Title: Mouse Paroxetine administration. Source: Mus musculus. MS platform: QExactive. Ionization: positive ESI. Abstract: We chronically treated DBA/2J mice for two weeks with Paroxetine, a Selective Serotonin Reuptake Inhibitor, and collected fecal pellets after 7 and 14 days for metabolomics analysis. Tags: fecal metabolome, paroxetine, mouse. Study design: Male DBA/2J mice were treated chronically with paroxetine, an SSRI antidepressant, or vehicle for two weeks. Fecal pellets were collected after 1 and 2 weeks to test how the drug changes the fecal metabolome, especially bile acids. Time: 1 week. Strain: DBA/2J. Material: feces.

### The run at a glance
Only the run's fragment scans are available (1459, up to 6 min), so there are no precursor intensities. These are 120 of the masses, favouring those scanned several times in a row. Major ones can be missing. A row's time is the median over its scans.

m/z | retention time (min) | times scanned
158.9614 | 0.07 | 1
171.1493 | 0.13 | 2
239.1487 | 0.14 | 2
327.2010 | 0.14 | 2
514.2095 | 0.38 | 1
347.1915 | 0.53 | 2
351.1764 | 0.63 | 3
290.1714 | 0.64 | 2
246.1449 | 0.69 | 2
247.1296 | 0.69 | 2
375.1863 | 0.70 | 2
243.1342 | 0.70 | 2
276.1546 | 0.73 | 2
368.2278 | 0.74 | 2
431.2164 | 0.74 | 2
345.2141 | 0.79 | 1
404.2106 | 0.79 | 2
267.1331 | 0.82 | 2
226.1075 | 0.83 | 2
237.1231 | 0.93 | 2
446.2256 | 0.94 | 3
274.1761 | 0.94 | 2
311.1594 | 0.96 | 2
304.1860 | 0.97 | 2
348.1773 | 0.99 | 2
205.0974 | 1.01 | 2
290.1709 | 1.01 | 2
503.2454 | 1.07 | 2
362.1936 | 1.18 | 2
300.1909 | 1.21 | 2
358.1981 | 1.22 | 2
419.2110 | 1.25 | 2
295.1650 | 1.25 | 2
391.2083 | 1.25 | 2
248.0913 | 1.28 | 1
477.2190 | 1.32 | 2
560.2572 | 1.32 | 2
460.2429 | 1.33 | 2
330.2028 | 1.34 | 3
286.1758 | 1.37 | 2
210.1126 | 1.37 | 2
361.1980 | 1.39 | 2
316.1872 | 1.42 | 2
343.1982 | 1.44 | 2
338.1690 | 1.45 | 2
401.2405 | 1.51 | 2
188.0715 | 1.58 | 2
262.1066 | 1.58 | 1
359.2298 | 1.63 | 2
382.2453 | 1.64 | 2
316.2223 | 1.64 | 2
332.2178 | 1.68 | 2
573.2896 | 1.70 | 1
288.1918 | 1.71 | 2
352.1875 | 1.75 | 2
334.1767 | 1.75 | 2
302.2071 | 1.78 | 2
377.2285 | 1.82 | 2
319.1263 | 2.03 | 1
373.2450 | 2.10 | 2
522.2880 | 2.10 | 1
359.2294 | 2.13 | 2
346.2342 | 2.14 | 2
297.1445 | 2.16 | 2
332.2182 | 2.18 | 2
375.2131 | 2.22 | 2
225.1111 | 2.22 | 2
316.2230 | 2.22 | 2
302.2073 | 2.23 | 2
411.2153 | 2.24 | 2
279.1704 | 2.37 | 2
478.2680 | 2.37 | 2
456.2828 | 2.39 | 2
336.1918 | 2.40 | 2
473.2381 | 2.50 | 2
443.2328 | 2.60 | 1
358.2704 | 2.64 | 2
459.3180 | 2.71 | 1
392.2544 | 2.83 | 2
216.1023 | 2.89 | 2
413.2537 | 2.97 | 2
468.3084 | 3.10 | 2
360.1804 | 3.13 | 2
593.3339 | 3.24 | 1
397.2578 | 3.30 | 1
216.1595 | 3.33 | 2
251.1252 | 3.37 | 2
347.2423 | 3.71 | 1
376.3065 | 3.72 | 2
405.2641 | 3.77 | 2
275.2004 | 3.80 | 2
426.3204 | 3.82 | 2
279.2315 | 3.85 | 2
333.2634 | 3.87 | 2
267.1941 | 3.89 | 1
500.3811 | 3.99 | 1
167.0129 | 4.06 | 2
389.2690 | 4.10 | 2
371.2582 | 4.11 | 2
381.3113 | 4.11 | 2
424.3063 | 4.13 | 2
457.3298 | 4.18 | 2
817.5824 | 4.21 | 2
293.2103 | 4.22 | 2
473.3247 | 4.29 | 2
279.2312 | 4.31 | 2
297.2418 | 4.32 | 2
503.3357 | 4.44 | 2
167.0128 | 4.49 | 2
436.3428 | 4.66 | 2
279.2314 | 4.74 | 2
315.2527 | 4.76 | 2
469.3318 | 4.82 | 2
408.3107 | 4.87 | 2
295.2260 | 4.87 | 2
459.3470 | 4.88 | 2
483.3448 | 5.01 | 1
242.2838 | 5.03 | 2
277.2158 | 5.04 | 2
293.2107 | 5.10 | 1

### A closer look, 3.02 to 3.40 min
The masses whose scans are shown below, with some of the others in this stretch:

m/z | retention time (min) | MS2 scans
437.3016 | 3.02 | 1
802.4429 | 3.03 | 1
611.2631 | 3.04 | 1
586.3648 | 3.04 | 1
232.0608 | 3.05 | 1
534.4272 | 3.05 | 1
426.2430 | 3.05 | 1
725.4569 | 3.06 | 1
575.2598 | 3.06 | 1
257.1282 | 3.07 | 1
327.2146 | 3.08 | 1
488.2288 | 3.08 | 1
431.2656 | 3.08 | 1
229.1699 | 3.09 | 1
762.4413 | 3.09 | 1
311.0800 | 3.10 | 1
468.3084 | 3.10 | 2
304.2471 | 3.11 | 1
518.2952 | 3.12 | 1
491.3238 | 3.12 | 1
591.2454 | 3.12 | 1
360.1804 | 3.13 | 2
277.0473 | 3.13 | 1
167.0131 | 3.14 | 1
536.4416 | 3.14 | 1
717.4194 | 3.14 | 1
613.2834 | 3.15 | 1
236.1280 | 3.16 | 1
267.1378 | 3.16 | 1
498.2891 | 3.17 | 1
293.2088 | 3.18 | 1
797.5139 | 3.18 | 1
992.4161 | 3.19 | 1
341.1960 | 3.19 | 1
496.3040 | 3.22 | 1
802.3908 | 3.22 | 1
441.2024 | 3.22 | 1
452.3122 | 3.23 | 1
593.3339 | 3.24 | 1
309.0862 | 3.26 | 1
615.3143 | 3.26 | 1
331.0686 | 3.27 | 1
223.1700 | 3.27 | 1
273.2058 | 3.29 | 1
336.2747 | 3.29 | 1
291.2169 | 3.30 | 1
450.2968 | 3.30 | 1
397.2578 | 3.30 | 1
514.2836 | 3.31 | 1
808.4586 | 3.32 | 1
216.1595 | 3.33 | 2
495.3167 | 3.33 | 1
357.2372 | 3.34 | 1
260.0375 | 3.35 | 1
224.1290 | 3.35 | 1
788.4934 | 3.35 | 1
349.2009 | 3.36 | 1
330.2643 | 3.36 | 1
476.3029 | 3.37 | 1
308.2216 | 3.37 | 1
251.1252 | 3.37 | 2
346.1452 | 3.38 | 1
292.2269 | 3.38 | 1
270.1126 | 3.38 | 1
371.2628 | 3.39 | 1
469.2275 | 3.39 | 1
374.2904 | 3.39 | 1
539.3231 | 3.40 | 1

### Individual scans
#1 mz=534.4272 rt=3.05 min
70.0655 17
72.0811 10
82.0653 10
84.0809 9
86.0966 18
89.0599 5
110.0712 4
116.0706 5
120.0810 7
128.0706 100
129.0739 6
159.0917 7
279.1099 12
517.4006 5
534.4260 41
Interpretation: Likely formula C31H55N3O4 ([M+H]+, ion C31H56N3O4+). A better scan would help confirm this.
Peak assignments:
70.0655 = C4H8N+
72.0811 = C4H10N+
82.0653 = C5H8N+
84.0809 = C5H10N+
86.0966 = C5H12N+
116.0706 = C5H10NO2+
120.0810 = C8H10N+
128.0706 = C6H10NO2+
159.0917 = C10H11N2+
517.4006 = C31H53N2O4+ loss of NH3
534.4260 = C31H56N3O4+ precursor

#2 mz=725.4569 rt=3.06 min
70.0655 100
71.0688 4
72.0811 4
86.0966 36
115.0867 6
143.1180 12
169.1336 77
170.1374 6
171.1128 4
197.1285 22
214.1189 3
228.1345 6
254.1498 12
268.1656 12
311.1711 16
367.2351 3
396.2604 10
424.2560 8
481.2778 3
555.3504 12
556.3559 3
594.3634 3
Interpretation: Likely formula C34H60N8O9 ([M+H]+, ion C34H61N8O9+).
Peak assignments:
70.0655 = C4H8N+
72.0811 = C4H10N+
86.0966 = C5H12N+
115.0867 = C5H11N2O+
143.1180 = C7H15N2O+
169.1336 = C9H17N2O+
171.1128 = C8H15N2O2+
197.1285 = C10H17N2O2+
228.1345 = C10H18N3O3+
254.1498 = C12H20N3O3+
268.1656 = C13H22N3O3+

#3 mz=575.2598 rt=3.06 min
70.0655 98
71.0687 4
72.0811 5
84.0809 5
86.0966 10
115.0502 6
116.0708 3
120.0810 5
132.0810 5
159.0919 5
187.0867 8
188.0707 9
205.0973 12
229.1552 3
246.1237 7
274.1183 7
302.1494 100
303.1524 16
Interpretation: Ion formula C30H35N6O6+; adduct and structure open. Class: Polypeptides.
Peak assignments:
70.0655 = C4H8N+
72.0811 = C4H10N+
84.0809 = C5H10N+
86.0966 = C5H12N+
115.0502 = C4H7N2O2+
120.0810 = C8H10N+
132.0810 = C9H10N+
159.0919 = C10H11N2+
187.0867 = C11H11N2O+
188.0707 = C11H10NO2+
205.0973 = C11H13N2O2+
246.1237 = C13H16N3O2+
274.1183 = C14H16N3O3+
302.1494 = C16H20N3O3+

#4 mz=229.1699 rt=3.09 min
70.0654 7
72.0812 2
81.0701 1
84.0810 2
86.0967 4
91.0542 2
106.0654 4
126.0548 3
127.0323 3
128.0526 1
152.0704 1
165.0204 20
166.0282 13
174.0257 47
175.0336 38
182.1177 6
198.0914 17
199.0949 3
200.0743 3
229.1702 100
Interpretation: Low-mass fragments fit 106.0654 C7H8N+, 70.0654 C4H8N+.

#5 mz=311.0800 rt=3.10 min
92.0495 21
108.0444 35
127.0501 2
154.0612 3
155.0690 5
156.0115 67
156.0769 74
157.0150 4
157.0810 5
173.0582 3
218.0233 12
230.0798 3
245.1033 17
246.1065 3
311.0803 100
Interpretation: [M+H]+ of Sulfadimethoxine (C12H14N4O4S); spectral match. COc1cc(NS(=O)(=O)c2ccc(N)cc2)nc(OC)n1 Alternative with the same formula: Sulfadoxine (COc1ncnc(NS(=O)(=O)c2ccc(N)cc2)c1OC). Compound class: Benzenoids / Benzene and substituted derivatives.
Peak assignments:
92.0495 = C6H6N+
108.0444 = C6H6NO+
127.0501 = C5H7N2O2+
154.0612 = C6H8N3O2+
156.0115 = C6H6NO2S+
156.0769 = C6H10N3O2+
218.0233 = C6H8N3O4S+ loss of C6H7N
245.1033 = C12H13N4O2+ loss of H2O2S
311.0803 = C12H15N4O4S+ precursor

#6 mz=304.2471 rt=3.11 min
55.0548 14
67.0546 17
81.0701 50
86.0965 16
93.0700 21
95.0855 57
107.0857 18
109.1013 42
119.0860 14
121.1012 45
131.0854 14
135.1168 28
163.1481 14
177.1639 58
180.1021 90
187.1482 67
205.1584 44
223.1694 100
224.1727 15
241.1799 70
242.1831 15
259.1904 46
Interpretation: Best ion formula, uncertain: C16H34NO4+.
Peak assignments:
55.0548 = C4H7+
67.0546 = C5H7+
81.0701 = C6H9+
93.0700 = C7H9+
95.0855 = C7H11+
107.0857 = C8H11+
109.1013 = C8H13+
119.0860 = C9H11+
121.1012 = C9H13+
131.0854 = C10H11+
135.1168 = C10H15+
163.1481 = C12H19+
177.1639 = C13H21+
187.1482 = C14H19+
205.1584 = C14H21O+
223.1694 = C14H23O2+
241.1799 = C14H25O3+
259.1904 = C14H27O4+ loss of C2H7N

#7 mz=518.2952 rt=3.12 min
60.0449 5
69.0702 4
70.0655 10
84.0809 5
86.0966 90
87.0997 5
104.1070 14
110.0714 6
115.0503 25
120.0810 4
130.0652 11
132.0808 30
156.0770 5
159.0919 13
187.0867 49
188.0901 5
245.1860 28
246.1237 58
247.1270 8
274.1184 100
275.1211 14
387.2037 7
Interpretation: Likely formula C26H39N5O6 ([M+H]+, ion C26H40N5O6+). Class: Polypeptides.
Peak assignments:
60.0449 = C2H6NO+
69.0702 = C5H9+
70.0655 = C4H8N+
84.0809 = C5H10N+
86.0966 = C5H12N+
104.1070 = C5H14NO+
110.0714 = C5H8N3+
115.0503 = C4H7N2O2+
130.0652 = C9H8N+
132.0808 = C9H10N+
156.0770 = C6H10N3O2+
159.0919 = C10H11N2+
187.0867 = C11H11N2O+
245.1860 = C12H25N2O3+
246.1237 = C13H16N3O2+
274.1184 = C14H16N3O3+
387.2037 = C20H27N4O4+

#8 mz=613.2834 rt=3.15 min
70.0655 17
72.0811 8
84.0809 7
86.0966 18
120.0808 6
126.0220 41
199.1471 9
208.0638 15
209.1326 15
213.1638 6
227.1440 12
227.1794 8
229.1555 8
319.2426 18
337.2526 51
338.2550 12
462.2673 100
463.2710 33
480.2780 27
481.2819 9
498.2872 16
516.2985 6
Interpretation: [M+NH4]+ of C26H45NO10S2; a weak lead is 3-Sulfocholyltaurine, CC(CCC(=O)NCCS(=O)(=O)O)C1CCC2C3C(O)CC4CC(OS(=O)(=O)O)CCC4(C)C3CC(O)C12C or something close to it. Class: Steroids and steroid derivatives.
Possible structures for C26H45NO10S2 [M+NH4]+ (probability):
3-Sulfocholyltaurine, CC(CCC(=O)NCCS(=O)(=O)O)C1CCC2C3C(O)CC4CC(OS(=O)(=O)O)CCC4(C)C3CC(O)C12C: 28%
CC(CCC(=O)NCCS(=O)(=O)O)C1CCC2C3C(OS(=O)(=O)O)CC4CC(O)CCC4(C)C3CC(O)C12C: 14%
CC(CCC(=O)NCCS(=O)(=O)O)C1CCC2C3C(O)CC4CC(O)CCC4(C)C3CC(OS(=O)(=O)O)C12C (in silico): 3%
not listed: 55%
Peak assignments:
70.0655 = C4H8N+
72.0811 = C4H10N+
84.0809 = C5H10N+
86.0966 = C5H12N+
120.0808 = C8H10N+
126.0220 = C2H8NO3S+
199.1471 = C15H19+
208.0638 = C7H14NO4S+
213.1638 = C16H21+
227.1440 = C16H19O+
227.1794 = C17H23+
229.1555 = C11H21N2O3+
462.2673 = C22H40NO9+
480.2780 = C22H42NO10+
516.2985 = C26H46NO7S+ loss of H3NO3S

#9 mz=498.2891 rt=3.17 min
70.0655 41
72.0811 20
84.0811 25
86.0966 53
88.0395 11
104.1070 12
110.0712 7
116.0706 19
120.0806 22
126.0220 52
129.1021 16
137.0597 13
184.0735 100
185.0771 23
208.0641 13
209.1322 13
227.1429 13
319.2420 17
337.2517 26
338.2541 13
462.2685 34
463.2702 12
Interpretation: Precursor loses 2 H2O to 462.2685. Low-mass fragments fit 120.0806 C8H10N+, 116.0706 C5H10NO2+, 110.0712 C5H8N3+, 104.1070 C5H14NO+, 88.0395 C3H6NO2+, 86.0966 C5H12N+, 84.0811 C5H10N+, 72.0811 C4H10N+, 70.0655 C4H8N+. Commonly read as 120.0806 (phenylalanine immonium), 84.0811 (lysine or pipecolate immonium), 70.0655 (proline immonium), though other structures fit. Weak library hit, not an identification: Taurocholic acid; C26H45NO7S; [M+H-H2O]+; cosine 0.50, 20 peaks.

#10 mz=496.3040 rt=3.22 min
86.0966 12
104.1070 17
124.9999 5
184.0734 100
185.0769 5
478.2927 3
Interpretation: [M+H]+ of PC 15:0, C23H46NO8P.
Peak assignments:
86.0966 = C5H12N+
104.1070 = C5H14NO+
124.9999 = C2H6O4P+
184.0734 = C5H15NO4P+

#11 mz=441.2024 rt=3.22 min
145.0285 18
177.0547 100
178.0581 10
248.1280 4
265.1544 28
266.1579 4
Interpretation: Neutral formula C24H28N2O6 ([M+H]+); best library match Diferuloyl putrescine, SMILES COc1cc(C=CC(=O)NCCCCNC(=O)C=Cc2ccc(O)c(OC)c2)ccc1O. Belongs to Benzenoids > Phenols.
Peak assignments:
145.0285 = C9H5O2+
177.0547 = C10H9O3+ feruloyl acylium
248.1280 = C14H18NO3+ (*CCCCNC(=O)C=Cc1ccc(O)c(OC)c1)
265.1544 = C14H21N2O3+ (*NCCCCNC(=O)C=Cc1ccc(O)c(OC)c1)

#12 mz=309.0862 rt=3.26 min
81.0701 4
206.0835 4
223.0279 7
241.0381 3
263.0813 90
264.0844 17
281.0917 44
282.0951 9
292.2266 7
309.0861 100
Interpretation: [M+H]+ of C17H12N2O4, probably Flazin, O=C(O)c1cc2c([nH]c3ccccc32)c(-c2ccc(CO)o2)n1. Class: Harmala alkaloids.
Possible structures for C17H12N2O4 [M+H]+ (probability):
Flazin, O=C(O)c1cc2c([nH]c3ccccc32)c(-c2ccc(CO)o2)n1: 79%
not listed: 21%
Peak assignments:
263.0813 = C16H11N2O2+ loss of CH2O2
281.0917 = C16H13N2O3+ loss of CO
309.0861 = C17H13N2O4+ precursor

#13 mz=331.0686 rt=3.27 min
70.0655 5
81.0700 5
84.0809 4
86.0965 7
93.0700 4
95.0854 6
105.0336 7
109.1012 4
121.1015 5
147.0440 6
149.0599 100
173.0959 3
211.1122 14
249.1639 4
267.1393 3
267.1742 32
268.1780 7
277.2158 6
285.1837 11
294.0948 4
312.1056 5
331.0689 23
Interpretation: Appears at about the same time as scan 12, and the two masses fit one molecule, C17H12N2O4, as [M+H]+ there and [M+Na]+ here. [M+Na]+ of C17H12N2O4, probably Flazin, O=C(O)c1cc2c([nH]c3ccccc32)c(-c2ccc(CO)o2)n1. Another ion of the same compound would help confirm this.
Peak assignments:
105.0336 = C7H5O+
147.0440 = C9H7O2+
149.0599 = C9H9O2+
331.0689 = C17H12N2NaO4+ precursor

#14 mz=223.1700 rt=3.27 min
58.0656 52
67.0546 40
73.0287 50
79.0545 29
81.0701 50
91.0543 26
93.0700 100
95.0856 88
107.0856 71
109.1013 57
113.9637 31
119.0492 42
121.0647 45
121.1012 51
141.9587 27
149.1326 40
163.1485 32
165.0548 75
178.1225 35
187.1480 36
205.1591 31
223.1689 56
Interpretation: Ion formula C14H23O2+; adduct and structure open.
Peak assignments:
67.0546 = C5H7+
73.0287 = C3H5O2+
79.0545 = C6H7+
81.0701 = C6H9+
91.0543 = C7H7+
93.0700 = C7H9+
95.0856 = C7H11+
107.0856 = C8H11+
109.1013 = C8H13+
119.0492 = C8H7O+
121.0647 = C8H9O+
121.1012 = C9H13+
149.1326 = C11H17+ loss of C3H6O2
163.1485 = C12H19+ loss of C2H4O2
187.1480 = C14H19+ loss of 2 H2O
205.1591 = C14H21O+ loss of H2O
223.1689 = C14H23O2+ precursor

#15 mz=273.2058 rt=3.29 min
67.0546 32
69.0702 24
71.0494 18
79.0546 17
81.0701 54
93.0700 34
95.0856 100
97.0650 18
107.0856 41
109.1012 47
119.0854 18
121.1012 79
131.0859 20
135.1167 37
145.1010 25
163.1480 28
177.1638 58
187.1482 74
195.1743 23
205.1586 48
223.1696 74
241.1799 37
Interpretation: Ion formula C15H29O4+; adduct and structure open. Another ion of the same compound would help confirm this.
Peak assignments:
67.0546 = C5H7+
69.0702 = C5H9+
71.0494 = C4H7O+
79.0546 = C6H7+
81.0701 = C6H9+
93.0700 = C7H9+
95.0856 = C7H11+
97.0650 = C6H9O+
107.0856 = C8H11+
109.1012 = C8H13+
119.0854 = C9H11+
121.1012 = C9H13+
131.0859 = C10H11+
135.1167 = C10H15+
145.1010 = C11H13+
163.1480 = C12H19+
177.1638 = C13H21+
187.1482 = C14H19+
195.1743 = C13H23O+ loss of C2H6O3
205.1586 = C14H21O+
223.1696 = C14H23O2+
241.1799 = C14H25O3+ loss of CH4O

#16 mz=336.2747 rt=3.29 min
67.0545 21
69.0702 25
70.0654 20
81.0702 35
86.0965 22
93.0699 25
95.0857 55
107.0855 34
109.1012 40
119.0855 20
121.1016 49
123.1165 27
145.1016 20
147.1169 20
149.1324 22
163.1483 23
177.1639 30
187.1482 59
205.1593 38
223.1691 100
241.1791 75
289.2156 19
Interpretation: Tentative formulas, best first: C17H38NO5+ 0.72. If C17H38NO5+: assigned product ions: 241.1791 C14H25O3+, 223.1691 C14H23O2+, 205.1593 C14H21O+, 177.1639 C13H21+, 163.1483 C12H19+, 149.1324 C11H17+, 147.1169 C11H15+, 145.1016 C11H13+, 123.1165 C9H15+, 121.1016 C9H13+, 119.0855 C9H11+, 109.1012 C8H13+, 107.0855 C8H11+, 95.0857 C7H11+, 93.0699 C7H9+, 81.0702 C6H9+, 69.0702 C5H9+, 67.0545 C5H7+.

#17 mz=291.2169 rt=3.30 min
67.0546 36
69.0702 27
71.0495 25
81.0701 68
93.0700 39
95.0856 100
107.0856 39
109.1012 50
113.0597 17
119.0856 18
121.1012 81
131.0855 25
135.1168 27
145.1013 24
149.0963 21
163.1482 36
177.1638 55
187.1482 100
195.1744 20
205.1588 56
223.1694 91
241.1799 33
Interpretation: Likely formula C15H30O5 ([M+H]+, ion C15H31O5+).
Peak assignments:
67.0546 = C5H7+
69.0702 = C5H9+
71.0495 = C4H7O+
81.0701 = C6H9+
93.0700 = C7H9+
95.0856 = C7H11+
107.0856 = C8H11+
109.1012 = C8H13+
113.0597 = C6H9O2+
119.0856 = C9H11+
121.1012 = C9H13+
131.0855 = C10H11+
135.1168 = C10H15+
145.1013 = C11H13+
149.0963 = C10H13O+
163.1482 = C12H19+
177.1638 = C13H21+
187.1482 = C14H19+
195.1744 = C13H23O+
205.1588 = C14H21O+
223.1694 = C14H23O2+
241.1799 = C14H25O3+

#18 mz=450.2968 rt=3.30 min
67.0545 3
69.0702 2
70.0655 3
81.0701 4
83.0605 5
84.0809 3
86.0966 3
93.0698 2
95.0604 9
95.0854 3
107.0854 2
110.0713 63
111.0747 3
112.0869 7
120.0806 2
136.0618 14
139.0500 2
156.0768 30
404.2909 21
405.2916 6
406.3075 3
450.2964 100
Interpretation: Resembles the [M+H]+ spectrum of FA 18:2 amide of histidine (m/z 418.3064); the precursor differs by +O2. 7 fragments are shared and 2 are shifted. Ion C24H40N3O5+, neutral C24H39N3O5. Treat the relationship as a lead only.
Peak assignments:
81.0701 = C6H9+
83.0605 = C4H7N2+
95.0604 = C5H7N2+
95.0854 = C7H11+
110.0713 = C5H8N3+
112.0869 = C5H10N3+
156.0768 = C6H10N3O2+
404.2909 = C23H38N3O3+ loss of CH2O2
450.2964 = C24H40N3O5+ precursor

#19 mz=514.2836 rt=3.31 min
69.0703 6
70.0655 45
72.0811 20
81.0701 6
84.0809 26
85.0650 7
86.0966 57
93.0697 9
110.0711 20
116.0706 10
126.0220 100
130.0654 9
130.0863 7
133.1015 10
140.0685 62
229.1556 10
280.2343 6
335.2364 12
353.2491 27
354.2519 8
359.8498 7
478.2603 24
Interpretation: Best ion formula, uncertain: C26H44NO7S+. Class: Steroids and steroid derivatives.
Peak assignments:
69.0703 = C5H9+
70.0655 = C4H8N+
72.0811 = C4H10N+
81.0701 = C6H9+
84.0809 = C5H10N+
85.0650 = C5H9O+
86.0966 = C5H12N+
93.0697 = C7H9+
116.0706 = C5H10NO2+
126.0220 = C2H8NO3S+
130.0654 = C9H8N+
130.0863 = C6H12NO2+
133.1015 = C10H13+
335.2364 = C24H31O+
478.2603 = C26H40NO5S+ loss of 2 H2O

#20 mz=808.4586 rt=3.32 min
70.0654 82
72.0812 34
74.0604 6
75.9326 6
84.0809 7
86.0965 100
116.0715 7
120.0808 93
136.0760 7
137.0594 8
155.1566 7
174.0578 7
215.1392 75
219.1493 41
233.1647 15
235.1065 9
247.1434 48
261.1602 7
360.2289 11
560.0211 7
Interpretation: Best ion formula, uncertain: C42H62N7O9+.
Peak assignments:
70.0654 = C4H8N+
72.0812 = C4H10N+
74.0604 = C3H8NO+
84.0809 = C5H10N+
86.0965 = C5H12N+
116.0715 = C5H10NO2+
120.0808 = C8H10N+
136.0760 = C8H10NO+
137.0594 = C8H9O2+
215.1392 = C10H19N2O3+
219.1493 = C13H19N2O+
233.1647 = C14H21N2O+
247.1434 = C14H19N2O2+
261.1602 = C15H21N2O2+
360.2289 = C20H30N3O3+

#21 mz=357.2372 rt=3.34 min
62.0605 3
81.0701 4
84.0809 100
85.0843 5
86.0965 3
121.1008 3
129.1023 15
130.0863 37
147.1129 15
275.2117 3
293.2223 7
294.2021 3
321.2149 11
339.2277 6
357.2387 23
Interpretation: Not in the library, but it fragments like FA 12:2 amide of lysine offset by +31.9898 = +O2. (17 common, 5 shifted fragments) Formula C18H32N2O5, [M+H]+. Probably two more oxygens; the site is not known. Treat the relationship as a lead only.
Peak assignments:
81.0701 = C6H9+
84.0809 = C5H10N+
86.0965 = C5H12N+
121.1008 = C9H13+
129.1023 = C6H13N2O+
130.0863 = C6H12NO2+
147.1129 = C6H15N2O2+
339.2277 = C18H31N2O4+ loss of H2O
357.2387 = C18H33N2O5+ precursor

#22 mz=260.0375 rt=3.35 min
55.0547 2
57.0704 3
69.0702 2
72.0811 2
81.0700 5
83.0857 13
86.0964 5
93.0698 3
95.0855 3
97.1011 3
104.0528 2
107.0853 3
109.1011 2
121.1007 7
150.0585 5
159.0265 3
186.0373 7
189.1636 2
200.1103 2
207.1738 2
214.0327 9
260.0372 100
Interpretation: Precursor loses CH2O2 to 214.0327, C2H2O3 to 186.0373. Low-mass fragments fit 57.0704 C4H9+, 55.0547 C4H7+. Tentative formulas, best first: C7H11NNaO8+ 0.26.

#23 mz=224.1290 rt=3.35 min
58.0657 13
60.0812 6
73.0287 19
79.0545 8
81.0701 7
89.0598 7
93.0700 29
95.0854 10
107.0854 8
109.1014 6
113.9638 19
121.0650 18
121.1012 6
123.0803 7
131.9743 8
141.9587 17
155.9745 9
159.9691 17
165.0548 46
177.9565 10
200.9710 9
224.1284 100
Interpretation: Best ion formula, uncertain: C12H18NO3+.
Peak assignments:
58.0657 = C3H8N+
60.0812 = C3H10N+
73.0287 = C3H5O2+
79.0545 = C6H7+
81.0701 = C6H9+
93.0700 = C7H9+
95.0854 = C7H11+
107.0854 = C8H11+
109.1014 = C8H13+
121.0650 = C8H9O+
121.1012 = C9H13+
123.0803 = C8H11O+
165.0548 = C9H9O3+ loss of C3H9N
224.1284 = C12H18NO3+ precursor

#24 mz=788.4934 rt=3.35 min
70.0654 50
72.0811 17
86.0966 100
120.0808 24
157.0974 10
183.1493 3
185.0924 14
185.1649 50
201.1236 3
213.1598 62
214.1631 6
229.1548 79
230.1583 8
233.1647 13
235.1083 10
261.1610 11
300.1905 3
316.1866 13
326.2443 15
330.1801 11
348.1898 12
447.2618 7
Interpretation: Likely formula C40H65N7O9 ([M+H]+, ion C40H66N7O9+). Class: Polypeptides.
Peak assignments:
70.0654 = C4H8N+
72.0811 = C4H10N+
86.0966 = C5H12N+
120.0808 = C8H10N+
157.0974 = C7H13N2O2+
185.0924 = C8H13N2O3+
185.1649 = C10H21N2O+
213.1598 = C11H21N2O2+
229.1548 = C11H21N2O3+
233.1647 = C14H21N2O+
235.1083 = C12H15N2O3+
261.1610 = C15H21N2O2+
326.2443 = C17H32N3O3+

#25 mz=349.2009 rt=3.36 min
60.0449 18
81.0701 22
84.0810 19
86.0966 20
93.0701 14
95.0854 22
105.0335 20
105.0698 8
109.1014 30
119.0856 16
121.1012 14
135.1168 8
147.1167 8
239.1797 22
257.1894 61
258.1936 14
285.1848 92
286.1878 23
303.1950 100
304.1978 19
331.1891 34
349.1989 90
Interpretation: C20H29O5+ fits the precursor's mass; [M+H]+ of C20H28O5. Structure not assigned.
Peak assignments:
81.0701 = C6H9+
93.0701 = C7H9+
95.0854 = C7H11+
105.0335 = C7H5O+
105.0698 = C8H9+
109.1014 = C8H13+
119.0856 = C9H11+
121.1012 = C9H13+
135.1168 = C10H15+
147.1167 = C11H15+
239.1797 = C18H23+
257.1894 = C18H25O+ loss of C2H4O4
285.1848 = C19H25O2+ loss of CH2O2 + H2O
303.1950 = C19H27O3+ loss of CH2O2
331.1891 = C20H27O4+ loss of H2O
349.1989 = C20H29O5+ precursor

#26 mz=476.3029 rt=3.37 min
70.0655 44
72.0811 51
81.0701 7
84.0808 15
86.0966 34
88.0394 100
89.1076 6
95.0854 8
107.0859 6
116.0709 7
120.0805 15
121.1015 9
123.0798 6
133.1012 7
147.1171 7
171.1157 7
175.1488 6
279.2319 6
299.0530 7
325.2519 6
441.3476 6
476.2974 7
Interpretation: Low-mass fragments fit 147.1171 C11H15+, 133.1012 C10H13+, 121.1015 C9H13+, 120.0805 C8H10N+, 116.0709 C5H10NO2+, 107.0859 C8H11+, 95.0854 C7H11+, 89.1076 C4H13N2+, 88.0394 C3H6NO2+, 86.0966 C5H12N+, 84.0808 C5H10N+, 81.0701 C6H9+, 72.0811 C4H10N+, 70.0655 C4H8N+. Commonly read as 120.0805 (phenylalanine immonium), 86.0966 (leucine or isoleucine immonium), 84.0808 (lysine or pipecolate immonium), though other structures fit. Tentative formulas, best first: C24H46NO6S+ 0.48; C27H42NO6+ 0.19.

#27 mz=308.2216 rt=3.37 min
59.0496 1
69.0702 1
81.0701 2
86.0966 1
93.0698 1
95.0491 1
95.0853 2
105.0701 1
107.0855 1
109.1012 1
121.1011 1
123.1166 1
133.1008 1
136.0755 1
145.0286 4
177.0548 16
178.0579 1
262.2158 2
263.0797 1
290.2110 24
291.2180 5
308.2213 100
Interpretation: Ion formula C18H30NO3+; adduct and structure open.
Peak assignments:
59.0496 = C3H7O+
69.0702 = C5H9+
81.0701 = C6H9+
86.0966 = C5H12N+
93.0698 = C7H9+
95.0491 = C6H7O+
95.0853 = C7H11+
105.0701 = C8H9+
107.0855 = C8H11+
109.1012 = C8H13+
121.1011 = C9H13+
123.1166 = C9H15+
133.1008 = C10H13+
136.0755 = C8H10NO+
145.0286 = C9H5O2+
262.2158 = C17H28NO+ loss of CH2O2
290.2110 = C18H28NO2+ loss of H2O
291.2180 = C18H29NO2+•
308.2213 = C18H30NO3+ precursor

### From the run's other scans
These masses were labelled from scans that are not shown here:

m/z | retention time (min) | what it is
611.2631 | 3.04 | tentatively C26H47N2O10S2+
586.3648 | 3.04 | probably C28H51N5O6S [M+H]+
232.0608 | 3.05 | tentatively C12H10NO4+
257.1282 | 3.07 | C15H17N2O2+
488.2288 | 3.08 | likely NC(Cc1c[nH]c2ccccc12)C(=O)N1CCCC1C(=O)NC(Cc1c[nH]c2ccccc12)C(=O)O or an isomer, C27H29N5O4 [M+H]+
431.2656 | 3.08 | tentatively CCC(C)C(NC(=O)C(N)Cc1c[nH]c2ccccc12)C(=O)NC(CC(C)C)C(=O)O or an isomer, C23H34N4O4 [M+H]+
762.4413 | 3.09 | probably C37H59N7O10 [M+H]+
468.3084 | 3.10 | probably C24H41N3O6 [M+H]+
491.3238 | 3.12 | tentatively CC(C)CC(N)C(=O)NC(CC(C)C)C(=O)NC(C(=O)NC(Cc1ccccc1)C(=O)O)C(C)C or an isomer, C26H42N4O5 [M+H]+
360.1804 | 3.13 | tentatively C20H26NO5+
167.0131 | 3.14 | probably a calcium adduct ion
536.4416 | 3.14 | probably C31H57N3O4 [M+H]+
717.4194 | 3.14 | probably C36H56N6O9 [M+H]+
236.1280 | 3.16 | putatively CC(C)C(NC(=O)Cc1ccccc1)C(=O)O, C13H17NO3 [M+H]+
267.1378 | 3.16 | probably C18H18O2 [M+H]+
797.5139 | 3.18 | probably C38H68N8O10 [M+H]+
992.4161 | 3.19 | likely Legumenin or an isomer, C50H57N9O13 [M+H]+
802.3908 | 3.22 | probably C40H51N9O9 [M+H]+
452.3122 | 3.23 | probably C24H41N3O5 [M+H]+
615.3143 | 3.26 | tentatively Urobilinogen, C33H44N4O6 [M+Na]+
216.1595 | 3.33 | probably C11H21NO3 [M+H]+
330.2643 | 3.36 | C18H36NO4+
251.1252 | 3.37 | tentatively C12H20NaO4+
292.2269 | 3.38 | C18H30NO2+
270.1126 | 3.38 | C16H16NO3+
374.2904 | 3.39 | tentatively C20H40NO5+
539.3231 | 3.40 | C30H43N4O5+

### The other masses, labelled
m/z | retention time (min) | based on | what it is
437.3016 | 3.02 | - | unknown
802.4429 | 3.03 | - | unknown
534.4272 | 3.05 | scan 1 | probably C31H55N3O4 [M+H]+
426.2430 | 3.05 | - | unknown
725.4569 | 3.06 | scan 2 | probably C34H60N8O9 [M+H]+
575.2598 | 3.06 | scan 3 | C30H35N6O6+
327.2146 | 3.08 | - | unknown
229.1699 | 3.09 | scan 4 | unknown
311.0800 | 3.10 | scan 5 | putatively Sulfadimethoxine or an isomer, C12H14N4O4S [M+H]+, often an added standard
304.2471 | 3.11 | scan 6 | tentatively C16H34NO4+
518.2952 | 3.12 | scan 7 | probably C26H39N5O6 [M+H]+
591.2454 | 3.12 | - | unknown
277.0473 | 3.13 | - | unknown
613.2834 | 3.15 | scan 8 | tentatively 3-Sulfocholyltaurine or an isomer, C26H45NO10S2 [M+NH4]+
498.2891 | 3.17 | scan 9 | unknown
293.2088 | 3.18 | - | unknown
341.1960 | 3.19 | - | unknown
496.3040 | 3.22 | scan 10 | PC 15:0, C23H46NO8P [M+H]+
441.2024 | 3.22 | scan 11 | putatively Diferuloyl putrescine, C24H28N2O6 [M+H]+
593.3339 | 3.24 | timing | probably [M+H]+ of the molecule that gives 615.3143 (tentatively Urobilinogen)
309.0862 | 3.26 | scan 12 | likely Flazin, C17H12N2O4 [M+H]+
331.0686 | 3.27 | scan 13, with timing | probably [M+Na]+ of the molecule that gives 309.0862 (likely Flazin)
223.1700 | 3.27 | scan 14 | C14H23O2+
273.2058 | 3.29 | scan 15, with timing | probably [M+H-H2O]+ of the molecule that gives 291.2169 (C15H30O5)
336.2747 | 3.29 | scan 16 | unknown
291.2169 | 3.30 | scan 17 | probably C15H30O5 [M+H]+
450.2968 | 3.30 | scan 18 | probably C24H39N3O5 [M+H]+
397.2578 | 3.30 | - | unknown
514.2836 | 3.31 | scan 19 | tentatively C26H44NO7S+
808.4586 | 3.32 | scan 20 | tentatively C42H62N7O9+
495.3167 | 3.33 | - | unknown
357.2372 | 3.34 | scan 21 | probably C18H32N2O5 [M+H]+
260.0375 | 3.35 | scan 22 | unknown
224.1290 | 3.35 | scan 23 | tentatively C12H18NO3+
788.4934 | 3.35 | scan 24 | probably C40H65N7O9 [M+H]+
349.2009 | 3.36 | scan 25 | probably C20H28O5 [M+H]+
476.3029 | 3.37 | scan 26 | unknown
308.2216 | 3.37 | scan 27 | C18H30NO3+
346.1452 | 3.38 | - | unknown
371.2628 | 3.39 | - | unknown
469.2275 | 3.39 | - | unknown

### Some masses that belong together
- At 3.26 min, 2 masses probably come from one molecule, likely Flazin (C17H12N2O4): 309.0862 [M+H]+ and 331.0686 [M+Na]+.
- At 3.26 min, 2 masses probably come from one molecule, tentatively Urobilinogen (C33H44N4O6): 615.3143 [M+Na]+ and 593.3339 [M+H]+.
- At 3.30 min, 2 masses probably come from one molecule, C15H30O5: 291.2169 [M+H]+ and 273.2058 [M+H-H2O]+.